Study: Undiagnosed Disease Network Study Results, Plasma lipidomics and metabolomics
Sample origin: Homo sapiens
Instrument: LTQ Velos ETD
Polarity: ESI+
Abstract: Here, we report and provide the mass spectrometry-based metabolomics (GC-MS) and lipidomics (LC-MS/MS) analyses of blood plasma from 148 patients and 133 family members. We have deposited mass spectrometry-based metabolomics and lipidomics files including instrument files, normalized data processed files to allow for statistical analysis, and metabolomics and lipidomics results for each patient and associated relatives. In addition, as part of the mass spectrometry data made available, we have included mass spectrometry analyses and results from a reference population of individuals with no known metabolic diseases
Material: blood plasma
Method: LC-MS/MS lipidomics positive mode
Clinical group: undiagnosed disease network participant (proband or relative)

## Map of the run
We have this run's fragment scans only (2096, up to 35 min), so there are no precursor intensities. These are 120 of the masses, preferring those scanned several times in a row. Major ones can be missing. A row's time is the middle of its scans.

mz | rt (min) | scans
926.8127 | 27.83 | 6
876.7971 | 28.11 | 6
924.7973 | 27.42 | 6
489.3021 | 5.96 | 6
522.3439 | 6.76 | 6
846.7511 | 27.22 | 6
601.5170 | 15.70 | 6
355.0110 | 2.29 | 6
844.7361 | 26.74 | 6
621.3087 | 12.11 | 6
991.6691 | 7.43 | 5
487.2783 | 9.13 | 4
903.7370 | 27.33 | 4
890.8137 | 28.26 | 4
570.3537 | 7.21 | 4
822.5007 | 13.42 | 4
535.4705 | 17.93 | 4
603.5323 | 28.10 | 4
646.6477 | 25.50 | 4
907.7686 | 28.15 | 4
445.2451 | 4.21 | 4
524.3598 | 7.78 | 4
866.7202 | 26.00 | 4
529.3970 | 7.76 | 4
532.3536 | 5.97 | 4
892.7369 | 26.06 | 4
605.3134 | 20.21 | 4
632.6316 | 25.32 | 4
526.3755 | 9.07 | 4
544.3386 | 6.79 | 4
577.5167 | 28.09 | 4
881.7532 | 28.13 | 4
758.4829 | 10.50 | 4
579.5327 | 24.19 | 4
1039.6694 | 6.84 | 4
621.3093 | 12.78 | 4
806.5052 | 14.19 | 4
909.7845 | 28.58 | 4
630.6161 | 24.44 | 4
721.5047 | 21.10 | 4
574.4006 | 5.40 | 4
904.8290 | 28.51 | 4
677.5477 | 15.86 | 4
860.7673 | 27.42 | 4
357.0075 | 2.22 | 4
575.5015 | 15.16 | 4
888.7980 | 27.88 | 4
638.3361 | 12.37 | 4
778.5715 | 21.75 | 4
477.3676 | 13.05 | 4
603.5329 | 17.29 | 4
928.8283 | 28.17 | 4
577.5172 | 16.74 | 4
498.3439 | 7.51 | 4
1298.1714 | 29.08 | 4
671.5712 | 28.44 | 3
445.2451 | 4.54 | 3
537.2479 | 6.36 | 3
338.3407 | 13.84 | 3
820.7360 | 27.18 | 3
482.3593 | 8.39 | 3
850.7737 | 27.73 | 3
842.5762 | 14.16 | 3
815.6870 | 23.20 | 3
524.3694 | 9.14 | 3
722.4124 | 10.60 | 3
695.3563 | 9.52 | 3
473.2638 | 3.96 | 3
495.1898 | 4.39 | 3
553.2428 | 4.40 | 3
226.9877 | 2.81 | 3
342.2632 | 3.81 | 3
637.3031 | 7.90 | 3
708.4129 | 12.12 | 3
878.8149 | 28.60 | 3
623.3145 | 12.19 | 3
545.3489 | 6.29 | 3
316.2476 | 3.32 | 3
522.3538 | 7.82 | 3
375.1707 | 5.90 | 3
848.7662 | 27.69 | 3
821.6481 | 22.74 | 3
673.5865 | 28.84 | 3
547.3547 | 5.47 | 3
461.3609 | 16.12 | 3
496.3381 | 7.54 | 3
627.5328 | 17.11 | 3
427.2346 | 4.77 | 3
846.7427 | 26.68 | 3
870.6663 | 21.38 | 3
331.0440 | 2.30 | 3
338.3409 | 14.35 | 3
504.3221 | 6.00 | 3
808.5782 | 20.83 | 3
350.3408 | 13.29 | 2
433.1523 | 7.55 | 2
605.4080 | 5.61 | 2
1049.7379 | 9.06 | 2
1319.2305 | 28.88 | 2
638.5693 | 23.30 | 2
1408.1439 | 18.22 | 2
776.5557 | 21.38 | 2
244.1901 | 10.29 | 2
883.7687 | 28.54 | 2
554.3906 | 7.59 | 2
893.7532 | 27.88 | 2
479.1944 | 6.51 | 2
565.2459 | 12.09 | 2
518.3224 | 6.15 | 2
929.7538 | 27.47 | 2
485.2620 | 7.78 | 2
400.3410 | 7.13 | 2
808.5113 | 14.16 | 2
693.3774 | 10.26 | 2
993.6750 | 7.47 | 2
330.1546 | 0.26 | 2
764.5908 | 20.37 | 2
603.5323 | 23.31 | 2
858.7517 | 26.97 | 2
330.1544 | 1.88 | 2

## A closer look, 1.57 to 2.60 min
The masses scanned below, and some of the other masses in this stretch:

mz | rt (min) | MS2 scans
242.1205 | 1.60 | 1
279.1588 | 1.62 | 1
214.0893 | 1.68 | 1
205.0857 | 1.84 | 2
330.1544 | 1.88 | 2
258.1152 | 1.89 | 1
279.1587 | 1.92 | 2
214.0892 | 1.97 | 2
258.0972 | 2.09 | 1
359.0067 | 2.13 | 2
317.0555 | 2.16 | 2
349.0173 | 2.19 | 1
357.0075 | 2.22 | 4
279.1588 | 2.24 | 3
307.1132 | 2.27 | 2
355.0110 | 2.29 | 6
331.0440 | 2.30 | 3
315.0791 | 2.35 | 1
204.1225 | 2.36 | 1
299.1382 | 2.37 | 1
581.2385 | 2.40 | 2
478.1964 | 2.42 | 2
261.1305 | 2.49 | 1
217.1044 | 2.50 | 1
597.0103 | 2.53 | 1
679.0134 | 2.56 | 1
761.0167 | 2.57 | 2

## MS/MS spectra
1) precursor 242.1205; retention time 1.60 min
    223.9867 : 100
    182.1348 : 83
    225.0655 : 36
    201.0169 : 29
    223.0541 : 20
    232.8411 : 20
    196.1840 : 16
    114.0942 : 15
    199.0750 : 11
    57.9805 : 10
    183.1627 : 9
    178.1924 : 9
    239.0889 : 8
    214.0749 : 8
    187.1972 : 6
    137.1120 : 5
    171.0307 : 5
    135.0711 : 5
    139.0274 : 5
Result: Best ion formula, uncertain: C12H20NO2S+. A better scan would help confirm this. Some main peaks are unassigned, so the spectrum may be mixed.

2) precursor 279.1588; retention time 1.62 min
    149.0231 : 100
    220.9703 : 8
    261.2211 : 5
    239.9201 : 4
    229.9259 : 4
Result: C16H23O4+; most likely C16H22O4 as [M+H]+. No structure assigned. (p = 0.74). Likely class: Benzene and substituted derivatives. A better scan would help confirm this.
Assigned peaks:
149.0231 C8H5O3+
Candidates for C16H22O4 [M+H]+, with the chance of each:
Diisobutyl phthalate, CC(C)COC(=O)c1ccccc1C(=O)OCC(C)C: 0.21
Octyl hydrogen phthalate, CCCCCCCCOC(=O)c1ccccc1C(=O)O: 0.05
Dibutyl phthalate, CCCCOC(=O)c1ccccc1C(=O)OCCCC: 0.04
none of these: 0.70

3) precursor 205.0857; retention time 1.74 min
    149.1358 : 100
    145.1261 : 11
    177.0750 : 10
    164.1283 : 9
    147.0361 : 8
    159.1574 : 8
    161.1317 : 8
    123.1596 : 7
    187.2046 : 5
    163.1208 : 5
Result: Likely inorganic or metal-containing ion. A better scan would help confirm this. (p = 0.78)

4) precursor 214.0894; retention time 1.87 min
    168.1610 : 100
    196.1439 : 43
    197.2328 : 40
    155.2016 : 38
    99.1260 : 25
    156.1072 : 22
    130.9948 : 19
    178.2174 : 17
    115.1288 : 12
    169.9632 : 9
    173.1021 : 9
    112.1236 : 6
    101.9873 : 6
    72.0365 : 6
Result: Best ion formula, uncertain: C10H16NO2S+. A better scan would help confirm this. Some main peaks are unassigned, so the spectrum may be mixed.

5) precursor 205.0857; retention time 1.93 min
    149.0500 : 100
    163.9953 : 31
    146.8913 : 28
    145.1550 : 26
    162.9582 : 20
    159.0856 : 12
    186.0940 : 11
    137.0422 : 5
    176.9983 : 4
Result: Best ion formula, uncertain: C12H13O3+. A better scan would help confirm this. Some main peaks are unassigned, so the spectrum may be mixed.

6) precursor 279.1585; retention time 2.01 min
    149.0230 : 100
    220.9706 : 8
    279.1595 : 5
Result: C16H23O4+; most likely C16H22O4 as [M+H]+. No structure assigned. (p = 0.91). Likely class: Benzene and substituted derivatives.
Assigned peaks:
149.0230 C8H5O3+
279.1595 C16H23O4+ (precursor)

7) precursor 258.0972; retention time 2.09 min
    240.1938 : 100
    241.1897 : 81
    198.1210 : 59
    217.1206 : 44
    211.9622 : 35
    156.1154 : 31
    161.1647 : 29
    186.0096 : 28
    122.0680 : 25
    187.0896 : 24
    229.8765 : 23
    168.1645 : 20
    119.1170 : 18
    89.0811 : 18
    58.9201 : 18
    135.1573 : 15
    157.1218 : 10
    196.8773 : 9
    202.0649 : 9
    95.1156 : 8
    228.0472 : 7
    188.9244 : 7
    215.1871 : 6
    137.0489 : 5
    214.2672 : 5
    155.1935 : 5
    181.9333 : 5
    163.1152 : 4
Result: Formula: undetermined. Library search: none.

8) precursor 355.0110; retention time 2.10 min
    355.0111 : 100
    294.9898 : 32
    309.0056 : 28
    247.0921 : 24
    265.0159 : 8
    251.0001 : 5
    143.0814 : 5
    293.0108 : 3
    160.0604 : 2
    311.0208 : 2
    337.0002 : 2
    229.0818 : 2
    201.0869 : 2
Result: Precursor loses CH2O2 to 309.0056, C2H4O2 to 294.9898. Small ions: 143.0814 C6H11N2O2+. Formula: undetermined. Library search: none.

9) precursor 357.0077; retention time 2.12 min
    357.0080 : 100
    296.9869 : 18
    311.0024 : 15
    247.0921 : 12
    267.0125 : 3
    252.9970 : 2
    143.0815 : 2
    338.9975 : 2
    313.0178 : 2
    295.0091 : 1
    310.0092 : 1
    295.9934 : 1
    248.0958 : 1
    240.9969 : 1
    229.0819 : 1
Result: Precursor loses CH2O2 to 311.0024, C2H4O2 to 296.9869. Small ions: 143.0815 C6H11N2O2+. Formula: undetermined. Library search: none.

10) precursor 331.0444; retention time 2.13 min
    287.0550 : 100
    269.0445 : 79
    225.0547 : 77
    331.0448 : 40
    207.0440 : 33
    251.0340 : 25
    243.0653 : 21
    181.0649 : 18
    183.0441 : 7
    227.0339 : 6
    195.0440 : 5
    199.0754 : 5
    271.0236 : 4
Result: Precursor loses CO2 to 287.0550. Ranked ion formulas (unconfirmed): C16H11O8+, score 0.79. Assuming C16H11O8+: assigned ions: 287.0550 C15H11O6+, 269.0445 C15H9O5+, 243.0653 C14H11O4+, 227.0339 C13H7O4+, 225.0547 C14H9O3+, 199.0754 C13H11O2+, 195.0440 C13H7O2+, 183.0441 C12H7O2+, 181.0649 C13H9O+. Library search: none.

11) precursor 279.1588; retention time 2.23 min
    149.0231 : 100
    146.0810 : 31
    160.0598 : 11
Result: C16H23O4+; most likely C16H22O4 as [M+H]+. No structure assigned. (p = 0.74).
Assigned peaks:
149.0231 C8H5O3+
Candidates for C16H22O4 [M+H]+, with the chance of each:
Dibutyl phthalate, CCCCOC(=O)c1ccccc1C(=O)OCCCC: 0.26
Diisobutyl phthalate, CC(C)COC(=O)c1ccccc1C(=O)OCC(C)C: 0.07
MEHP, CCCCC(CC)COC(=O)c1ccccc1C(=O)O: 0.06
Octyl hydrogen phthalate, CCCCCCCCOC(=O)c1ccccc1C(=O)O: 0.05
none of these: 0.56

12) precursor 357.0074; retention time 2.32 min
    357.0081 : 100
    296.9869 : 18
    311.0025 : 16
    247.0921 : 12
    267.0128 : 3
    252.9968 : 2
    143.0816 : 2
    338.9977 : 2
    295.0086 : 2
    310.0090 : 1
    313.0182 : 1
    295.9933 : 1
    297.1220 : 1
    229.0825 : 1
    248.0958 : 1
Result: Precursor loses CH2O2 to 311.0025, C2H4O2 to 296.9869. Small ions: 143.0816 C6H11N2O2+. Formula: undetermined. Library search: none.

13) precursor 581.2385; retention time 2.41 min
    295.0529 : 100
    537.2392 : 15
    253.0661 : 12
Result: Best ion formula, uncertain: C33H33N4O6+. (p = 0.73) Likely class: Tetrapyrroles and derivatives. A better scan would help confirm this.

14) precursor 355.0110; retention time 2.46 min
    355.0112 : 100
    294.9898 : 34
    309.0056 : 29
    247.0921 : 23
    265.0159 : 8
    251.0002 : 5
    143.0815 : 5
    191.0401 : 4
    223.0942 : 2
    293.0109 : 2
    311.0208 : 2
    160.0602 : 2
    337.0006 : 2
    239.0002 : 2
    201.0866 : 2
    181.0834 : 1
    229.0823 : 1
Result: Precursor loses CH2O2 to 309.0056, C2H4O2 to 294.9898. Small ions: 143.0815 C6H11N2O2+. Formula: undetermined. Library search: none.

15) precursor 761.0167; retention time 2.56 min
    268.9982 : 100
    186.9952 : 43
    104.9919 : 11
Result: Likely salt cluster ion: C18H27O18Na10+. (p = 0.85)

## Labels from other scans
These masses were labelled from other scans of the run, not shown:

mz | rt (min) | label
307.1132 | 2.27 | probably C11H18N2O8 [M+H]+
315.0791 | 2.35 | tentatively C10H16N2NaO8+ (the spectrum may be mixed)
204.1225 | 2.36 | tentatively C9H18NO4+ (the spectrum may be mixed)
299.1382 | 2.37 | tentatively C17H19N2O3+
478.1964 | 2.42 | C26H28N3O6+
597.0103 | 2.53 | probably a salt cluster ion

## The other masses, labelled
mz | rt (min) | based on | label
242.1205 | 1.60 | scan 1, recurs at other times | tentatively C12H20NO2S+ (the spectrum may be mixed) (perhaps background, or a peak's tail)
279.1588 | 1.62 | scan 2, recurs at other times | probably C16H22O4 [M+H]+ (perhaps background, or a peak's tail)
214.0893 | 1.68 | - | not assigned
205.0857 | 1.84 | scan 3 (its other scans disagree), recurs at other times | probably an inorganic or metal-containing ion (perhaps background, or a peak's tail)
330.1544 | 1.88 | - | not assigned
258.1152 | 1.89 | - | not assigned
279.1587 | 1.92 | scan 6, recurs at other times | probably C16H22O4 [M+H]+ (perhaps background, or a peak's tail)
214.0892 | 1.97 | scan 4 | tentatively C10H16NO2S+ (the spectrum may be mixed)
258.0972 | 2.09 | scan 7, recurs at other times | not assigned (perhaps background, or a peak's tail)
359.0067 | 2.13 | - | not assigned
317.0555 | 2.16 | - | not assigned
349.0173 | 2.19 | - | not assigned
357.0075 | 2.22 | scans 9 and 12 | not assigned
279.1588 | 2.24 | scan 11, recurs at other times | probably C16H22O4 [M+H]+ (perhaps background, or a peak's tail)
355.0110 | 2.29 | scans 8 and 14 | not assigned
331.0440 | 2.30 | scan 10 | not assigned
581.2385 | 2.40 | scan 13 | tentatively C33H33N4O6+
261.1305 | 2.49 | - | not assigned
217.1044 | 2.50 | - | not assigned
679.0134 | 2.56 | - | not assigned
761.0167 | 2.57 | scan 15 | probably a salt cluster ion